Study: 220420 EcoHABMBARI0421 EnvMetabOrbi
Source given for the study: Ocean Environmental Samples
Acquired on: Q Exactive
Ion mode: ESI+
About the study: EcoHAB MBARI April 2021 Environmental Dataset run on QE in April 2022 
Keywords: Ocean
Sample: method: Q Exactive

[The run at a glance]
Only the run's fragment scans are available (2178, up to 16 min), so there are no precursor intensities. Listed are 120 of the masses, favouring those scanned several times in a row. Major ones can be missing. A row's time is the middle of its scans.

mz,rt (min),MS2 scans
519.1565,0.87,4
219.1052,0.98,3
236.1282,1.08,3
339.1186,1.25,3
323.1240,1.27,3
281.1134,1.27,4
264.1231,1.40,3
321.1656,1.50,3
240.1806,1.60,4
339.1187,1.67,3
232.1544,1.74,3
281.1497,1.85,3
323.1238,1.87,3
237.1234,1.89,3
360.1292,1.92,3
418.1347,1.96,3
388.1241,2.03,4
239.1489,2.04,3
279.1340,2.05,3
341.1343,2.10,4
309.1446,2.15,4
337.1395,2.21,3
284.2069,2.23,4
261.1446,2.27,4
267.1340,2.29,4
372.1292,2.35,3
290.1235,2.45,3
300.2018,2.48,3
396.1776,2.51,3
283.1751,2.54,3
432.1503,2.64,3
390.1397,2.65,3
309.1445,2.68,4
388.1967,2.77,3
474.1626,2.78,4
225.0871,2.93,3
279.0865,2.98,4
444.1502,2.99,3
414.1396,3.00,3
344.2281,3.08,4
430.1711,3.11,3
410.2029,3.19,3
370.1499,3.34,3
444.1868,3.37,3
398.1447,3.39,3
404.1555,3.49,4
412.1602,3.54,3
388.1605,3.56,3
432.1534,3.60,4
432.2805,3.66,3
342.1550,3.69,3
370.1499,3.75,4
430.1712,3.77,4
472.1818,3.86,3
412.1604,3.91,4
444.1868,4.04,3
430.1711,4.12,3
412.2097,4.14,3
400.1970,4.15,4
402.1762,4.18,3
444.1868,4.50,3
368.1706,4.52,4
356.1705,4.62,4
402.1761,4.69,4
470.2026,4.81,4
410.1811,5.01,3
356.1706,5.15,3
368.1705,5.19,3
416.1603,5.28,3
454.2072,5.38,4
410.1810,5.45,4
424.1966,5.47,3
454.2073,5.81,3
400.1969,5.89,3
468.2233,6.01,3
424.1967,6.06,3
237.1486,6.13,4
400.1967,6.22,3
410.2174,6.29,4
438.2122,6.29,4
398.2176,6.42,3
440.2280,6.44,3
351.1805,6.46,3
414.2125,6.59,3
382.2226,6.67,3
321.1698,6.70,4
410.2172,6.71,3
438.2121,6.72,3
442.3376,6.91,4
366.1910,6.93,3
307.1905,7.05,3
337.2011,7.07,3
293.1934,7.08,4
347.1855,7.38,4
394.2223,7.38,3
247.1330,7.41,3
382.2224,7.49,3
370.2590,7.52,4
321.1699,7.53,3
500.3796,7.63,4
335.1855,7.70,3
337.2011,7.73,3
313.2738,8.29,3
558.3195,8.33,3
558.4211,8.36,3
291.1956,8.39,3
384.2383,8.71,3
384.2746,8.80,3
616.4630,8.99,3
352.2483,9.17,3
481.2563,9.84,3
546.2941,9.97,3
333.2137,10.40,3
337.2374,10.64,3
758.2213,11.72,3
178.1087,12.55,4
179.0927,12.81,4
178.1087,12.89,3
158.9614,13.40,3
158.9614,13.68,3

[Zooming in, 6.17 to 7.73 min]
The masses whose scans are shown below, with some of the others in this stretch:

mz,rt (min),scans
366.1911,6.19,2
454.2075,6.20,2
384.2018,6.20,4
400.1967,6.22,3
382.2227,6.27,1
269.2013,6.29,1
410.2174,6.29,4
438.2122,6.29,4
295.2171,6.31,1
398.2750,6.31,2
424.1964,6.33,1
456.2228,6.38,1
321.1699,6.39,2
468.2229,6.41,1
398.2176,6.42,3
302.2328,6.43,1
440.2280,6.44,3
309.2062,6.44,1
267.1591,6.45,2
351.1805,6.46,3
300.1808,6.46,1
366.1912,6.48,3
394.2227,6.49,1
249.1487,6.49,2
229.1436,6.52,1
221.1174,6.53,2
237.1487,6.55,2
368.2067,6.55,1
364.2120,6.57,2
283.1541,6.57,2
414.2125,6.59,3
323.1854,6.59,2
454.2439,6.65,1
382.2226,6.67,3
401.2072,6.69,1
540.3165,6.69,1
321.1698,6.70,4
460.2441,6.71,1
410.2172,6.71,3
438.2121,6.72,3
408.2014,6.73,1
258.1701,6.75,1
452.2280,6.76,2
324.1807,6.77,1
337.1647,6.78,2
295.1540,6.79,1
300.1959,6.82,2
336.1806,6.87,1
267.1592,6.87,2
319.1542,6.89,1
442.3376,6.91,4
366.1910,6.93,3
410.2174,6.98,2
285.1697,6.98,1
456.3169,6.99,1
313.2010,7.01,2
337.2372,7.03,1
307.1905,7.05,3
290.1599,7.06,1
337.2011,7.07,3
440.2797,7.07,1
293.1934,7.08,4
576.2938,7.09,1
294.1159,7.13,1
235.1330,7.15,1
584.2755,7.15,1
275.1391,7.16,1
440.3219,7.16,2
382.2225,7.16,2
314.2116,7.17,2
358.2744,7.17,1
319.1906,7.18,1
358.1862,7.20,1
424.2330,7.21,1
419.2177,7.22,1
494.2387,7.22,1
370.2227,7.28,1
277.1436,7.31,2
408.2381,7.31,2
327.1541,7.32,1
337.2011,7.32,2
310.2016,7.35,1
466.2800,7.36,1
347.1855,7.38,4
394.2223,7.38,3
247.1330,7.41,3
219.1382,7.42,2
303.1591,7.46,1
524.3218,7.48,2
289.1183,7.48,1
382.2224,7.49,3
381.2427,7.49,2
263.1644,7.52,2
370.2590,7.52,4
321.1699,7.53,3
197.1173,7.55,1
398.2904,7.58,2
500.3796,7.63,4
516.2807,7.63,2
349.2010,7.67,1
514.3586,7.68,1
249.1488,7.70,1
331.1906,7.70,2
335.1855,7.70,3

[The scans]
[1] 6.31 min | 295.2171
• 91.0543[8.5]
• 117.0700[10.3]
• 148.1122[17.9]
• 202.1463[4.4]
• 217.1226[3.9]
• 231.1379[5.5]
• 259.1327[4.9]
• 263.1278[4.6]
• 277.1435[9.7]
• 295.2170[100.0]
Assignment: Ion formula C20H27N2+; adduct and structure open.

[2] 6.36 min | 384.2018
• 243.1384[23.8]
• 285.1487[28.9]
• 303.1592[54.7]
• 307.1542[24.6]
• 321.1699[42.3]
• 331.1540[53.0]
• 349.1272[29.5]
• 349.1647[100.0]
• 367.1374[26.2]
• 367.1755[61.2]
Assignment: Ion C19H30NO7+, likely [M+NH4]+ of C19H26O7; structure open. (p = 0.98).
Fragment ions:
  367.1755: C19H27O7+ (loss of NH3)
  349.1647: C19H25O6+ (loss of H2O + NH3)
  331.1540: C19H23O5+ (loss of 2 H2O + NH3)
  321.1699: C18H25O5+ (loss of CH5NO2)
  307.1542: C17H23O5+ (loss of C2H7NO2)
  303.1592: C18H23O4+
  285.1487: C18H21O3+
  243.1384: C16H19O2+

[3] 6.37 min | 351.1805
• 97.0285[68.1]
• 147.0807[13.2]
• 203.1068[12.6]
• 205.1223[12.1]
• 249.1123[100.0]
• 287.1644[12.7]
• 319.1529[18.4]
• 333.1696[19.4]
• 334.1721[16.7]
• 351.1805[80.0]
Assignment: Ion formula C19H27O6+; adduct and structure open. (p = 1.00).
Fragment ions:
  351.1805: C19H27O6+ (precursor)
  333.1696: C19H25O5+ (loss of H2O)
  287.1644: C18H23O3+ (loss of CH2O2 + H2O)
  249.1123: C14H17O4+
  205.1223: C13H17O2+
  203.1068: C13H15O2+
  147.0807: C10H11O+
  97.0285: C5H5O2+

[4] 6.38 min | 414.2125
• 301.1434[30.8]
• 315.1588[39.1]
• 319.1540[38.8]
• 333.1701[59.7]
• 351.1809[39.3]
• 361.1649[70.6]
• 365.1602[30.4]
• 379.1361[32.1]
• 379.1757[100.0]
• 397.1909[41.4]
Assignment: Ion C20H32NO8+, likely [M+NH4]+ of C20H28O8; structure open. (p = 0.95).
Fragment ions:
  379.1757: C20H27O7+ (loss of H2O + NH3)
  365.1602: C19H25O7+
  361.1649: C20H25O6+ (loss of 2 H2O + NH3)
  351.1809: C19H27O6+ (loss of CH5NO2)
  333.1701: C19H25O5+
  319.1540: C18H23O5+
  315.1588: C19H23O4+
  301.1434: C18H21O4+

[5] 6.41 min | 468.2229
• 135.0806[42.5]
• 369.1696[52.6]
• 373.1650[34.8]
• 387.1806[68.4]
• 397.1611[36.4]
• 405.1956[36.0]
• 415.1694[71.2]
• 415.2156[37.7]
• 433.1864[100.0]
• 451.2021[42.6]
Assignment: Ion C23H34NO9+, likely [M+NH4]+ of C23H30O9; structure open. (p = 0.91).
Fragment ions:
  433.1864: C23H29O8+ (loss of H2O + NH3)
  387.1806: C22H27O6+
  373.1650: C21H25O6+
  369.1696: C22H25O5+
  135.0806: C9H11O+

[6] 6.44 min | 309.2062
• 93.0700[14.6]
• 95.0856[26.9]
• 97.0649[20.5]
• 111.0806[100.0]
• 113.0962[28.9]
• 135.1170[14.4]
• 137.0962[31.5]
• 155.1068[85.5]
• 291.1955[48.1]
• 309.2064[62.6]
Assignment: Ion formula C18H29O4+; adduct and structure open. (p = 0.99).
Fragment ions:
  309.2064: C18H29O4+ (precursor)
  291.1955: C18H27O3+ (loss of H2O)
  155.1068: C9H15O2+
  137.0962: C9H13O+
  135.1170: C10H15+
  113.0962: C7H13O+
  111.0806: C7H11O+
  97.0649: C6H9O+
  95.0856: C7H11+
  93.0700: C7H9+

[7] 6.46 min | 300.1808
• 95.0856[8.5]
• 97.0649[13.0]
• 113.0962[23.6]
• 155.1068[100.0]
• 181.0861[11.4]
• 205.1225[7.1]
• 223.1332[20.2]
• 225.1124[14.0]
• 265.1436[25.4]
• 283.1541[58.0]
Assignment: Ion C15H26NO5+, likely [M+NH4]+ of C15H22O5; structure open. (p = 0.99).
Fragment ions:
  283.1541: C15H23O5+ (loss of NH3)
  265.1436: C15H21O4+ (loss of H2O + NH3)
  225.1124: C12H17O4+ (loss of C3H9NO)
  223.1332: C13H19O3+ (loss of C2H7NO2)
  205.1225: C13H17O2+
  181.0861: C10H13O3+
  155.1068: C9H15O2+
  113.0962: C7H13O+
  97.0649: C6H9O+
  95.0856: C7H11+

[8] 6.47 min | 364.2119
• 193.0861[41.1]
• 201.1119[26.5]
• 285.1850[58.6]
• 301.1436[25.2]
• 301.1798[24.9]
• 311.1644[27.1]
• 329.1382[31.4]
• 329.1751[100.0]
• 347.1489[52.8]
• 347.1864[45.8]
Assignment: Ion C20H30NO5+, likely [M+NH4]+ of C20H26O5; structure open. (p = 0.99).
Fragment ions:
  347.1864: C20H27O5+ (loss of NH3)
  329.1751: C20H25O4+ (loss of H2O + NH3)
  311.1644: C20H23O3+ (loss of 2 H2O + NH3)
  301.1798: C19H25O3+ (loss of CH5NO2)
  301.1436: C18H21O4+
  285.1850: C19H25O2+ (loss of CH5NO3)
  201.1119: C10H17O4+
  193.0861: C11H13O3+

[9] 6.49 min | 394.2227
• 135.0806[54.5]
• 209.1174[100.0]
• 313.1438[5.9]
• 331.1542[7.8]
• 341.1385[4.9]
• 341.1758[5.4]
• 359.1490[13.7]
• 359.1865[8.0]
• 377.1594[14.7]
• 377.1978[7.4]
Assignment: Bisphenol A bis(2,3-dihydroxypropyl) ether, CC(C)(c1ccc(OCC(O)CO)cc1)c1ccc(OCC(O)CO)cc1 or a close isomer (C21H28O6, [M+NH4]+). (p = 0.90). Likely class: Benzene and substituted derivatives.
Candidates for C21H28O6 [M+NH4]+, with the chance of each:
  Bisphenol A bis(2,3-dihydroxypropyl) ether, CC(C)(c1ccc(OCC(O)CO)cc1)c1ccc(OCC(O)CO)cc1 (45%)
  none of these (55%)
Fragment ions:
  359.1865: C21H27O5+ (loss of H2O + NH3)
  341.1758: C21H25O4+ (loss of 2 H2O + NH3)
  331.1542: C19H23O5+
  313.1438: C19H21O4+
  209.1174: C12H17O3+
  135.0806: C9H11O+

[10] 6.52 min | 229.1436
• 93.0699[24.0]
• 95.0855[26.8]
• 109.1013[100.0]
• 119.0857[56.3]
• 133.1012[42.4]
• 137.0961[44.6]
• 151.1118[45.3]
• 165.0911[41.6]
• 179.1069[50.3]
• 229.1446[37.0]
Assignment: Ion C12H21O4+, likely [M+H]+ of C12H20O4; structure open. (p = 0.79).
Fragment ions:
  229.1446: C12H21O4+ (precursor)
  179.1069: C11H15O2+
  165.0911: C10H13O2+
  151.1118: C10H15O+ (loss of C2H6O3)
  137.0961: C9H13O+ (loss of C3H8O3)
  133.1012: C10H13+
  119.0857: C9H11+
  109.1013: C8H13+
  95.0855: C7H11+
  93.0699: C7H9+

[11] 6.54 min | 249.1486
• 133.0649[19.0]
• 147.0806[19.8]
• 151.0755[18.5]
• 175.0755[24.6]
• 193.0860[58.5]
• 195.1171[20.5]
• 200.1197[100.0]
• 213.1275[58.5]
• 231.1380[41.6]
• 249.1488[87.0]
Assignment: Ion formula C15H21O3+; adduct and structure open. (p = 1.00).
Fragment ions:
  249.1488: C15H21O3+ (precursor)
  231.1380: C15H19O2+ (loss of H2O)
  213.1275: C15H17O+ (loss of 2 H2O)
  200.1197: C14H16O+•
  195.1171: C15H15+ (loss of 3 H2O)
  193.0860: C11H13O3+ (loss of C4H8)
  175.0755: C11H11O2+ (loss of C4H10O)
  151.0755: C9H11O2+ (loss of C6H10O)
  147.0806: C10H11O+
  133.0649: C9H9O+

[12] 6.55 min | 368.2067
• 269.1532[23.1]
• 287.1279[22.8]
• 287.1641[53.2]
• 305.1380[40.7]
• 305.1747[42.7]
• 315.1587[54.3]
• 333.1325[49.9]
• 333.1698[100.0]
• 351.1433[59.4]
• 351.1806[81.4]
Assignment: Ion C19H30NO6+, likely [M+NH4]+ of C19H26O6; structure open. (p = 0.98).
Fragment ions:
  351.1806: C19H27O6+ (loss of NH3)
  333.1698: C19H25O5+ (loss of H2O + NH3)
  315.1587: C19H23O4+ (loss of 2 H2O + NH3)
  305.1747: C18H25O4+ (loss of CH5NO2)
  305.1380: C17H21O5+
  287.1641: C18H23O3+
  287.1279: C17H19O4+
  269.1532: C18H21O2+

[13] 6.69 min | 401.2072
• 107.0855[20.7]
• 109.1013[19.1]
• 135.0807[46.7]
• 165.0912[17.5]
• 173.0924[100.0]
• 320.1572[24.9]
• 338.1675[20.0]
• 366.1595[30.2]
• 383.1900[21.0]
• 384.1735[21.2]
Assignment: Ion formula probably C22H29N2O5+. (p = 0.87).
Fragment ions:
  173.0924: C7H13N2O3+
  165.0912: C10H13O2+
  135.0807: C9H11O+
  109.1013: C8H13+
  107.0855: C8H11+

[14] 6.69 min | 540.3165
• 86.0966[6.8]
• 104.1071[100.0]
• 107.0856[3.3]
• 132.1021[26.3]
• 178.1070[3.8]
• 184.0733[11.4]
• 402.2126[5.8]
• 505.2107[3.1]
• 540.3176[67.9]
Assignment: Ion formula probably C28H46NO9+. (p = 0.51).
Fragment ions:
  540.3176: C28H46NO9+ (precursor)
  402.2126: C19H32NO8+
  132.1021: C6H14NO2+
  104.1071: C5H14NO+
  86.0966: C5H12N+

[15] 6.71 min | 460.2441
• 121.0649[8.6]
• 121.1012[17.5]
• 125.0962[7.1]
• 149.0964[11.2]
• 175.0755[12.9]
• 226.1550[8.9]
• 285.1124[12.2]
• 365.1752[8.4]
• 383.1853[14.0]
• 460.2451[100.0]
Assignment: Formula C24H33N3O6 ([M+H]+), rings plus double bonds: 10. No structure assigned.
Fragment ions:
  460.2451: C24H34N3O6+ (precursor)
  383.1853: C23H27O5+ (loss of CH7N3O)
  365.1752: C23H25O4+
  285.1124: C17H17O4+
  226.1550: C11H20N3O2+
  175.0755: C11H11O2+
  149.0964: C10H13O+
  125.0962: C8H13O+
  121.1012: C9H13+
  121.0649: C8H9O+

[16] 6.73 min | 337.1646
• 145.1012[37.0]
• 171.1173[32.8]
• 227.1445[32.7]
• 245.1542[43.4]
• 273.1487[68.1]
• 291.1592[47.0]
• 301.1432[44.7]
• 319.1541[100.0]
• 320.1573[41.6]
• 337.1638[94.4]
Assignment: Ion formula probably C18H25O6+. Another ion of the same compound would help confirm this. (p = 0.89).
Fragment ions:
  337.1638: C18H25O6+ (precursor)
  319.1541: C18H23O5+ (loss of H2O)
  301.1432: C18H21O4+ (loss of 2 H2O)
  291.1592: C17H23O4+ (loss of CH2O2)
  273.1487: C17H21O3+ (loss of CH2O2 + H2O)
  245.1542: C16H21O2+ (loss of C2H4O4)
  171.1173: C13H15+
  145.1012: C11H13+

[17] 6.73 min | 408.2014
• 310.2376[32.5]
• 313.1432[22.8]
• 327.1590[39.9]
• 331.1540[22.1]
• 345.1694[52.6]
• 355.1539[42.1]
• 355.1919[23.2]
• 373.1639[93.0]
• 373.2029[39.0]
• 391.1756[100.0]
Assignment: Ion C21H30NO7+, likely [M+NH4]+ of C21H26O7; structure open. (p = 0.91).
Fragment ions:
  391.1756: C21H27O7+ (loss of NH3)
  373.1639: C21H25O6+ (loss of H2O + NH3)
  355.1539: C21H23O5+ (loss of 2 H2O + NH3)
  345.1694: C20H25O5+ (loss of CH5NO2)
  331.1540: C19H23O5+ (loss of C2H7NO2)
  327.1590: C20H23O4+
  313.1432: C19H21O4+

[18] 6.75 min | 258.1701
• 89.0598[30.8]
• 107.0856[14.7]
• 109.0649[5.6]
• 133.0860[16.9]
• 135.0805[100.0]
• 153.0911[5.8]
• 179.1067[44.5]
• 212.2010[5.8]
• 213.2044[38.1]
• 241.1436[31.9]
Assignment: [M+NH4]+ of C13H20O4; a weak lead is 2-[2-[2-(3-methylphenoxy)ethoxy]ethoxy]ethanol, Cc1cccc(OCCOCCOCCO)c1 or something close to it. (p = 0.52). Likely class: Phenol ethers.
Candidates for C13H20O4 [M+NH4]+, with the chance of each:
  2-[2-[2-(3-methylphenoxy)ethoxy]ethoxy]ethanol, Cc1cccc(OCCOCCOCCO)c1 (27%)
  2-[2-[2-(4-methylphenoxy)ethoxy]ethoxy]ethanol, Cc1ccc(OCCOCCOCCO)cc1 (10%)
  2-[2-[2-(2-methylphenoxy)ethoxy]ethoxy]ethanol, Cc1ccccc1OCCOCCOCCO (4%)
  none of these (59%)
Fragment ions:
  241.1436: C13H21O4+ (loss of NH3)
  179.1067: C11H15O2+
  153.0911: C9H13O2+
  135.0805: C9H11O+
  133.0860: C6H13O3+
  109.0649: C7H9O+
  107.0856: C8H11+
  89.0598: C4H9O2+

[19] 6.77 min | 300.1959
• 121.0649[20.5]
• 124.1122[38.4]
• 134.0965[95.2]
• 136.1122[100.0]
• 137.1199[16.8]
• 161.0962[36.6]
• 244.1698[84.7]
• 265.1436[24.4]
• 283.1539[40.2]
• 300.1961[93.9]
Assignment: Ion formula C19H26NO2+; adduct and structure open. (p = 0.93).
Fragment ions:
  300.1961: C19H26NO2+ (precursor)
  244.1698: C16H22NO+ (loss of C3H4O)
  161.0962: C11H13O+
  136.1122: C9H14N+
  134.0965: C9H12N+
  124.1122: C8H14N+
  121.0649: C8H9O+

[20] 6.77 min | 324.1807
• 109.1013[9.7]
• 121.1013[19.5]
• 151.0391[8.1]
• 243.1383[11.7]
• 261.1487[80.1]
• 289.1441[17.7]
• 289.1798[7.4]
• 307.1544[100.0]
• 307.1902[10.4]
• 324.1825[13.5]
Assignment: Ion C17H26NO5+, likely [M+NH4]+ of C17H22O5; structure open. (p = 0.97).
Fragment ions:
  324.1825: C17H26NO5+ (precursor)
  307.1544: C17H23O5+ (loss of NH3)
  289.1441: C17H21O4+ (loss of H2O + NH3)
  261.1487: C16H21O3+ (loss of CH5NO2)
  243.1383: C16H19O2+
  151.0391: C8H7O3+
  121.1013: C9H13+
  109.1013: C8H13+

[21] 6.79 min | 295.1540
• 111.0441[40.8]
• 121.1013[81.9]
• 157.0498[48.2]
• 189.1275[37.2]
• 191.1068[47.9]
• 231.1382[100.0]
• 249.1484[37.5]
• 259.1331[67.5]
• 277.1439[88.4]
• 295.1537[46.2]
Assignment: Ion C16H23O5+, likely [M+H]+ of C16H22O5; structure open. (p = 0.95).
Fragment ions:
  295.1537: C16H23O5+ (precursor)
  277.1439: C16H21O4+ (loss of H2O)
  259.1331: C16H19O3+ (loss of 2 H2O)
  249.1484: C15H21O3+ (loss of CH2O2)
  231.1382: C15H19O2+ (loss of CH2O2 + H2O)
  191.1068: C12H15O2+
  189.1275: C13H17O+
  157.0498: C7H9O4+
  121.1013: C9H13+
  111.0441: C6H7O2+

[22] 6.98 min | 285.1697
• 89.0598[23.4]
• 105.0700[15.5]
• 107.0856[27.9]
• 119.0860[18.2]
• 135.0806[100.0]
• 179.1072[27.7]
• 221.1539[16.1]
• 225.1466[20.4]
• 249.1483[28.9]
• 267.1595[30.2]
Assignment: Ion formula C15H25O5+; adduct and structure open. (p = 1.00).
Fragment ions:
  267.1595: C15H23O4+ (loss of H2O)
  249.1483: C15H21O3+ (loss of 2 H2O)
  221.1539: C14H21O2+ (loss of CH2O2 + H2O)
  179.1072: C11H15O2+
  135.0806: C9H11O+
  119.0860: C9H11+
  107.0856: C8H11+
  105.0700: C8H9+
  89.0598: C4H9O2+

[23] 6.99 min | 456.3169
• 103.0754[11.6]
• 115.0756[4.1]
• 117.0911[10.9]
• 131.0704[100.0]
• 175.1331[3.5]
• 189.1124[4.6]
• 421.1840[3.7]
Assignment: Ion C21H46NO9+, likely [M+NH4]+ of C21H42O9; structure open. (p = 0.95). Likely class: Organooxygen compounds.
Candidates for C21H42O9 [M+NH4]+, with the chance of each:
  CC(O)COC(C)COC(C)COC(C)COC(C)COC(C)COC(C)C(=O)O (in silico) (19%)
  CC(O)COC(C)COC(C)COC(C)COC(C)COC(C)COCCC(=O)O (8%)
  none of these (73%)
Fragment ions:
  189.1124: C9H17O4+
  131.0704: C6H11O3+
  117.0911: C6H13O2+
  115.0756: C6H11O2+
  103.0754: C5H11O2+

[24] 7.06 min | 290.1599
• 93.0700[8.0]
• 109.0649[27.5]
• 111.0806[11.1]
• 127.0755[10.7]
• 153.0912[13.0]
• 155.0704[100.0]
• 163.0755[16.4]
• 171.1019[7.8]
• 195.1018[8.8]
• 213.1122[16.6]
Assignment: Ion formula C13H24NO6+; adduct and structure open. (p = 1.00).
Fragment ions:
  213.1122: C11H17O4+ (loss of C2H7NO2)
  195.1018: C11H15O3+
  171.1019: C9H15O3+
  163.0755: C10H11O2+
  155.0704: C8H11O3+
  153.0912: C9H13O2+
  127.0755: C7H11O2+
  111.0806: C7H11O+
  109.0649: C7H9O+
  93.0700: C7H9+

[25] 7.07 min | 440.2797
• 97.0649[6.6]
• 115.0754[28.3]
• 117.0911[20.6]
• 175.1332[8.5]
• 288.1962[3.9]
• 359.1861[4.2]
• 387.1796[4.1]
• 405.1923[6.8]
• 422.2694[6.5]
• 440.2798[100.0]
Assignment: The ion is best explained as C27H38NO4+.
Fragment ions:
  440.2798: C27H38NO4+ (precursor)
  422.2694: C27H36NO3+ (loss of H2O)
  288.1962: C18H26NO2+
  175.1332: C9H19O3+
  117.0911: C6H13O2+
  115.0754: C6H11O2+
  97.0649: C6H9O+

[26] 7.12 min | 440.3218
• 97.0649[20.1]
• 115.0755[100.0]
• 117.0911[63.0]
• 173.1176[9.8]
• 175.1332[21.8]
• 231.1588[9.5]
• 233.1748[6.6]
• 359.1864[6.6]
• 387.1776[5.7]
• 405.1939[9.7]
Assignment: Ion C21H46NO8+, likely [M+NH4]+ of C21H42O8; structure open. (p = 0.95). Likely class: Organooxygen compounds.
Fragment ions:
  233.1748: C12H25O4+
  231.1588: C12H23O4+
  175.1332: C9H19O3+
  173.1176: C9H17O3+
  117.0911: C6H13O2+
  115.0755: C6H11O2+
  97.0649: C6H9O+

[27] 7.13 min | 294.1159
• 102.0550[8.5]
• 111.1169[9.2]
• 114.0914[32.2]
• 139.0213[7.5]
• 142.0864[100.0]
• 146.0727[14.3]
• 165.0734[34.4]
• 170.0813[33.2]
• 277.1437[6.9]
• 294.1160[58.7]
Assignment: Ion C15H20NO3S+, likely [M+H]+ of C15H19NO3S; structure open. (p = 0.97).
Fragment ions:
  294.1160: C15H20NO3S+ (precursor)
  170.0813: C8H12NO3+
  165.0734: C10H13S+
  146.0727: C10H10O+•
  142.0864: C7H12NO2+
  139.0213: C7H7OS+
  114.0914: C6H12NO+
  111.1169: C8H15+
  102.0550: C4H8NO2+

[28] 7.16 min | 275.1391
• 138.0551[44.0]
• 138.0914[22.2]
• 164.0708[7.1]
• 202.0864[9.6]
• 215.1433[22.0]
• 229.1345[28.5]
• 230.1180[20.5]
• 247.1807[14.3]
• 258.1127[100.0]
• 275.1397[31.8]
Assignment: Ion C15H19N2O3+, likely [M+H]+ of C15H18N2O3; structure open. (p = 0.83).
Fragment ions:
  275.1397: C15H19N2O3+ (precursor)
  258.1127: C15H16NO3+ (loss of NH3)
  230.1180: C14H16NO2+ (loss of CH3NO)
  229.1345: C14H17N2O+ (loss of CH2O2)
  202.0864: C12H12NO2+ (loss of C3H7NO)
  164.0708: C9H10NO2+
  138.0914: C8H12NO+
  138.0551: C7H8NO2+

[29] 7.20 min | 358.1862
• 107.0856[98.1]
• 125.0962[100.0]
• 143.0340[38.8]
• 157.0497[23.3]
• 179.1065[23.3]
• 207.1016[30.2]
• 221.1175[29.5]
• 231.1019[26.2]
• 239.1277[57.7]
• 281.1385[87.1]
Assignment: Ion C17H28NO7+, likely [M+NH4]+ of C17H24O7; structure open. (p = 0.99).
Fragment ions:
  281.1385: C15H21O5+ (loss of C2H7NO2)
  239.1277: C13H19O4+
  231.1019: C14H15O3+
  221.1175: C13H17O3+
  207.1016: C12H15O3+
  179.1065: C11H15O2+
  157.0497: C7H9O4+
  143.0340: C6H7O4+
  125.0962: C8H13O+
  107.0856: C8H11+

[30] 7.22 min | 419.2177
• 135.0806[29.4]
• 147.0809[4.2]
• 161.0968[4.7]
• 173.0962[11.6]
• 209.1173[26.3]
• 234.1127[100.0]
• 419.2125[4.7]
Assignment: Ion C22H31N2O6+, likely [M+NH4]+ of C22H27NO6; structure open. (p = 0.97). Likely class: Benzene and substituted derivatives.
Candidates for C22H27NO6 [M+NH4]+, with the chance of each:
  CC(C)(c1ccc(OCC(O)CO)cc1)c1ccc(OCC2CNC(=O)O2)cc1 (in silico) (19%)
  none of these (81%)
Fragment ions:
  234.1127: C13H16NO3+
  209.1173: C12H17O3+
  173.0962: C12H13O+
  161.0968: C11H13O+
  147.0809: C10H11O+
  135.0806: C9H11O+

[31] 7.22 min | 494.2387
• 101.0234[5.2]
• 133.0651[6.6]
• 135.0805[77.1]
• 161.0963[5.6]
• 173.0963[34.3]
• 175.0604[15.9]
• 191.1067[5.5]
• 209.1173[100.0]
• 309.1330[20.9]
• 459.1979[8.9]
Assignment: Ion C25H36NO9+, likely [M+NH4]+ of C25H32O9; structure open. (p = 0.99). Likely class: Benzene and substituted derivatives.
Fragment ions:
  309.1330: C16H21O6+
  209.1173: C12H17O3+
  191.1067: C12H15O2+
  175.0604: C7H11O5+
  173.0963: C12H13O+
  161.0963: C11H13O+
  135.0805: C9H11O+
  133.0651: C9H9O+
  101.0234: C4H5O3+

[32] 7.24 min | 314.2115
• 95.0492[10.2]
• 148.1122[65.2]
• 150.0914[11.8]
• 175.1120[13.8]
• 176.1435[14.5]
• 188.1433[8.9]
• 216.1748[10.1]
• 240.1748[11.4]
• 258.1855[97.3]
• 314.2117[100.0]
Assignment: Ion formula C20H28NO2+; adduct and structure open. (p = 0.90).
Fragment ions:
  314.2117: C20H28NO2+ (precursor)
  258.1855: C17H24NO+ (loss of C3H4O)
  240.1748: C17H22N+ (loss of C3H6O2)
  216.1748: C15H22N+ (loss of C5H6O2)
  188.1433: C13H18N+
  176.1435: C12H18N+
  175.1120: C12H15O+
  150.0914: C9H12NO+
  148.1122: C10H14N+
  95.0492: C6H7O+

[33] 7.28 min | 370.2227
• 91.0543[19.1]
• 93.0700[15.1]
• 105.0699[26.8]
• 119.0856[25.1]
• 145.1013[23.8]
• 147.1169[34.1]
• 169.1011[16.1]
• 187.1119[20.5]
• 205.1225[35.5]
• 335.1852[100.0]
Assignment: Ion C19H32NO6+, likely [M+NH4]+ of C19H28O6; structure open. (p = 0.99).
Fragment ions:
  335.1852: C19H27O5+ (loss of H2O + NH3)
  205.1225: C13H17O2+
  187.1119: C13H15O+
  169.1011: C13H13+
  147.1169: C11H15+
  145.1013: C11H13+
  119.0856: C9H11+
  105.0699: C8H9+
  93.0700: C7H9+
  91.0543: C7H7+

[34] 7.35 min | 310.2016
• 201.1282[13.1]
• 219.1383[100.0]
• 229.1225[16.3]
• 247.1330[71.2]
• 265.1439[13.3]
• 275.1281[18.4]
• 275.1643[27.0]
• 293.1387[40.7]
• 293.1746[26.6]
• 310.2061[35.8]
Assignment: Ion C17H28NO4+, likely [M+NH4]+ of C17H24O4; structure open. (p = 0.98).
Fragment ions:
  293.1746: C17H25O4+ (loss of NH3)
  275.1643: C17H23O3+ (loss of H2O + NH3)
  265.1439: C15H21O4+ (loss of C2H7N)
  247.1330: C15H19O3+
  229.1225: C15H17O2+
  219.1383: C14H19O2+ (loss of C3H9NO2)
  201.1282: C14H17O+

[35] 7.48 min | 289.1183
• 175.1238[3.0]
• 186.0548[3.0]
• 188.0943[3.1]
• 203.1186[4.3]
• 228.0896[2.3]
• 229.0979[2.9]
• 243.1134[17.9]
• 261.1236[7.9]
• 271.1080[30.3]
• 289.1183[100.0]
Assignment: Ion C15H17N2O4+, likely [M+H]+ of C15H16N2O4; structure open. (p = 0.97).
Fragment ions:
  289.1183: C15H17N2O4+ (precursor)
  271.1080: C15H15N2O3+ (loss of H2O)
  261.1236: C14H17N2O3+ (loss of CO)
  243.1134: C14H15N2O2+ (loss of CH2O2)
  229.0979: C13H13N2O2+ (loss of C2H4O2)
  203.1186: C12H15N2O+ (loss of C3H2O3)
  188.0943: C11H12N2O+•
  186.0548: C11H8NO2+
  175.1238: C11H15N2+

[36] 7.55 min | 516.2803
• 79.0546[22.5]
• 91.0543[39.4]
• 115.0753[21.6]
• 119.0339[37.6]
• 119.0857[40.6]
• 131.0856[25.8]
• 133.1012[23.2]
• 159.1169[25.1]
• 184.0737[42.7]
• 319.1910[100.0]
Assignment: Candidate ion formulas, none certain: C25H42NO10+, score 0.82. Under C25H42NO10+: peaks explained: 319.1910 C19H27O4+, 159.1169 C12H15+, 133.1012 C10H13+, 131.0856 C10H11+, 119.0857 C9H11+, 119.0339 C4H7O4+, 115.0753 C6H11O2+, 91.0543 C7H7+, 79.0546 C6H7+.

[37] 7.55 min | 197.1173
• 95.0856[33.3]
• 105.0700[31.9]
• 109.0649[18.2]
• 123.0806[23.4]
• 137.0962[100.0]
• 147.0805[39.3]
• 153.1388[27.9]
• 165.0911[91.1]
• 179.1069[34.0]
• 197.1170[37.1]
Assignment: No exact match. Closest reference: Methyl jasmonate, CCC=CCC1C(=O)CCC1CC(=O)OC ([M+H]+ 225.1485), shifted by -28.0313 (-C2H4). That gives C11H16O3 ([M+H]+). The scaffold is a hypothesis.
Fragment ions:
  197.1170: C11H17O3+ (precursor)
  179.1069: C11H15O2+ (loss of H2O)
  165.0911: C10H13O2+ (loss of CH4O)
  147.0805: C10H11O+
  137.0962: C9H13O+ (loss of C2H4O2)
  123.0806: C8H11O+ (loss of C3H6O2)
  109.0649: C7H9O+ (loss of C4H8O2)
  105.0700: C8H9+ (loss of C3H8O3)
  95.0856: C7H11+

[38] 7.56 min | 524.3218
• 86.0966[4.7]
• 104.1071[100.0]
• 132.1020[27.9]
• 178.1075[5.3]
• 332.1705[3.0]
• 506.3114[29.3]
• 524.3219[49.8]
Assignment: Ion formula probably C28H46NO8+. (p = 0.84).
Fragment ions:
  524.3219: C28H46NO8+ (precursor)
  506.3114: C28H44NO7+ (loss of H2O)
  178.1075: C7H16NO4+
  132.1020: C6H14NO2+
  104.1071: C5H14NO+
  86.0966: C5H12N+

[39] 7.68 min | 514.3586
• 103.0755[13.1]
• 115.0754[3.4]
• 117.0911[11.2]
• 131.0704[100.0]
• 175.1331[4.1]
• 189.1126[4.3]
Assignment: Ion C24H52NO10+, likely [M+NH4]+ of C24H48O10; structure open. (p = 0.98). Likely class: Organooxygen compounds.
Candidates for C24H48O10 [M+NH4]+, with the chance of each:
  CC(O)COC(C)COC(C)COC(C)COC(C)COC(C)COC(C)COC(C)C(=O)O (in silico) (13%)
  CC(O)COC(C)COC(C)COC(C)COC(C)COC(C)COC(C)COCCC(=O)O (10%)
  CC(O)COC(C)COC(C)COC(C)C(=O)OC(C)COC(C)COC(C)COC(C)CO (4%)
  none of these (73%)
Fragment ions:
  189.1126: C9H17O4+
  175.1331: C9H19O3+
  131.0704: C6H11O3+
  117.0911: C6H13O2+
  103.0755: C5H11O2+

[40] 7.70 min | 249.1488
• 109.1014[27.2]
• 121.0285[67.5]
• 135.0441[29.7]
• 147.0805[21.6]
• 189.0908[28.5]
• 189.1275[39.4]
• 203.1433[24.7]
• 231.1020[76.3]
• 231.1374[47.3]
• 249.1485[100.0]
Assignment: Ion C15H21O3+, likely [M+H]+ of C15H20O3; structure open. (p = 0.83).
Fragment ions:
  249.1485: C15H21O3+ (precursor)
  231.1374: C15H19O2+ (loss of H2O)
  203.1433: C14H19O+ (loss of CH2O2)
  189.1275: C13H17O+ (loss of C2H4O2)
  189.0908: C12H13O2+ (loss of C3H8O)
  147.0805: C10H11O+
  135.0441: C8H7O2+
  121.0285: C7H5O2+
  109.1014: C8H13+

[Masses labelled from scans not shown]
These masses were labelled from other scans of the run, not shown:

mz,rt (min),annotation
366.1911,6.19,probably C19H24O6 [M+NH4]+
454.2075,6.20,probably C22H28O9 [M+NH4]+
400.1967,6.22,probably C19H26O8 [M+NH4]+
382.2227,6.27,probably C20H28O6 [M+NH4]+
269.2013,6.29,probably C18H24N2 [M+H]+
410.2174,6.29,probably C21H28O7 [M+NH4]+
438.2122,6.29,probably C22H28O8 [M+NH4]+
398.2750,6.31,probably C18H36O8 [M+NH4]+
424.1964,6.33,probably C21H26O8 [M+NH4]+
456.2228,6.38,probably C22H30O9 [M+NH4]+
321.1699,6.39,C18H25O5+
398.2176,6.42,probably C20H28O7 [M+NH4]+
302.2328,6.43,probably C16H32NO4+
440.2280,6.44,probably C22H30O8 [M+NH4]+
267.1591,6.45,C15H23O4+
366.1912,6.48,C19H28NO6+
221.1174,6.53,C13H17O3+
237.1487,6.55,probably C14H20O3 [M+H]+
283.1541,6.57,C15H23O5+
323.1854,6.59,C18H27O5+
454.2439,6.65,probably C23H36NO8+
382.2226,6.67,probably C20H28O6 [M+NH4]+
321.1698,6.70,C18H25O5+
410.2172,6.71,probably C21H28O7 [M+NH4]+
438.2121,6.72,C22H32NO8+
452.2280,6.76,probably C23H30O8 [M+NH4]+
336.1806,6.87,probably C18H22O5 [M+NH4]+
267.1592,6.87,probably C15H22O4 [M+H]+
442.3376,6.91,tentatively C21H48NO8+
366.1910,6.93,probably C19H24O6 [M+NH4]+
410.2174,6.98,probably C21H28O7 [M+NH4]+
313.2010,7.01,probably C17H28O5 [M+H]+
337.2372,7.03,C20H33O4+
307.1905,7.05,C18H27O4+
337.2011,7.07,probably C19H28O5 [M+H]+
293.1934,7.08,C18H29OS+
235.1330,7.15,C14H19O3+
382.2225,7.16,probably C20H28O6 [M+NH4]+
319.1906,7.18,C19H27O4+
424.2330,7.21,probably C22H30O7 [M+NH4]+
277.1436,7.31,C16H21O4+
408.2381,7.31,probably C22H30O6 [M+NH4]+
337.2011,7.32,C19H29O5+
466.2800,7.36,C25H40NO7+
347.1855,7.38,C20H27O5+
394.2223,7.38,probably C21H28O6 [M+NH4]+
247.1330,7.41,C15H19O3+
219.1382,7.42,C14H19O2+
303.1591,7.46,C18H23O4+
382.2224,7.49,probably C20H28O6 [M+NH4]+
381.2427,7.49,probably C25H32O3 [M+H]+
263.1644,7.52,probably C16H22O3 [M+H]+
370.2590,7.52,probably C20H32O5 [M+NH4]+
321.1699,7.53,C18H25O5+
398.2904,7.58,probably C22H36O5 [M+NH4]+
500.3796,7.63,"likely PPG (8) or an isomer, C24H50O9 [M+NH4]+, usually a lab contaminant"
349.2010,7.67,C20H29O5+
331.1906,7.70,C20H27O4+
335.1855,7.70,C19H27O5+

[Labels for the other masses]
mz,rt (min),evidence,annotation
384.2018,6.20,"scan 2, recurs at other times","probably C19H26O7 [M+NH4]+ (perhaps background, or a peak's tail)"
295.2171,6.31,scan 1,probably C20H27N2+
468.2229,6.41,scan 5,probably C23H30O9 [M+NH4]+
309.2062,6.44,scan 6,C18H29O4+
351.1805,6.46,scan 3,C19H27O6+
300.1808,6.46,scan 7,probably C15H22O5 [M+NH4]+
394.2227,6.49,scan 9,"Bisphenol A bis(2,3-dihydroxypropyl) ether or an isomer, C21H28O6 [M+NH4]+, usually a lab contaminant"
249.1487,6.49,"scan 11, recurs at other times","C15H21O3+ (perhaps background, or a peak's tail)"
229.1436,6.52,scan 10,probably C12H20O4 [M+H]+
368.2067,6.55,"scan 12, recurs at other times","probably C19H26O6 [M+NH4]+ (perhaps background, or a peak's tail)"
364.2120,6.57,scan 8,probably C20H26O5 [M+NH4]+
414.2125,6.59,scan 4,probably C20H28O8 [M+NH4]+
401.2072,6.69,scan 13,tentatively C22H29N2O5+
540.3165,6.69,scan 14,tentatively C28H46NO9+
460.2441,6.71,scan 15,probably C24H33N3O6 [M+H]+
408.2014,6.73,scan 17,probably C21H26O7 [M+NH4]+
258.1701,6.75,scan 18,"tentatively 2-[2-[2-(3-methylphenoxy)ethoxy]ethoxy]ethanol or an isomer, C13H20O4 [M+NH4]+, usually a lab contaminant"
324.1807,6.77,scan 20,probably C17H22O5 [M+NH4]+
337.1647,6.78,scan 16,tentatively C18H25O6+
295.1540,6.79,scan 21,probably C16H22O5 [M+H]+
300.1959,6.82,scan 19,C19H26NO2+
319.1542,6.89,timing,probably [M+H]+ of the molecule that gives 336.1806 (C18H22O5)
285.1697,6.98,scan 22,C15H25O5+
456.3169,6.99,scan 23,probably C21H42O9 [M+NH4]+
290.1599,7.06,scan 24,C13H24NO6+
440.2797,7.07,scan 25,C27H38NO4+
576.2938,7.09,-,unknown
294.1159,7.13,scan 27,probably C15H19NO3S [M+H]+
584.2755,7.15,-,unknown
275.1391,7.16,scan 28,probably C15H18N2O3 [M+H]+
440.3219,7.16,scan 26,probably C21H42O8 [M+NH4]+
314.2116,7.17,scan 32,C20H28NO2+
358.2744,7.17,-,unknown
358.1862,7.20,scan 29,probably C17H24O7 [M+NH4]+
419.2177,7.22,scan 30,probably C22H27NO6 [M+NH4]+
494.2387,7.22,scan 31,probably C25H32O9 [M+NH4]+
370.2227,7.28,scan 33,probably C19H28O6 [M+NH4]+
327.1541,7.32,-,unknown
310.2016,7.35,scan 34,probably C17H24O4 [M+NH4]+
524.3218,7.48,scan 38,tentatively C28H46NO8+
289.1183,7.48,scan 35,probably C15H16N2O4 [M+H]+
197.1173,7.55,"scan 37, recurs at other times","probably C11H16O3 [M+H]+ (perhaps background, or a peak's tail)"
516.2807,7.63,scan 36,unknown
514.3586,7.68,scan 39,probably C24H48O10 [M+NH4]+
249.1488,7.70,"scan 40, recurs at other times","probably C15H20O3 [M+H]+ (perhaps background, or a peak's tail)"

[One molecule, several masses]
- At 6.87 min, 2 masses probably come from one molecule, C18H22O5: 336.1806 [M+NH4]+ and 319.1542 [M+H]+.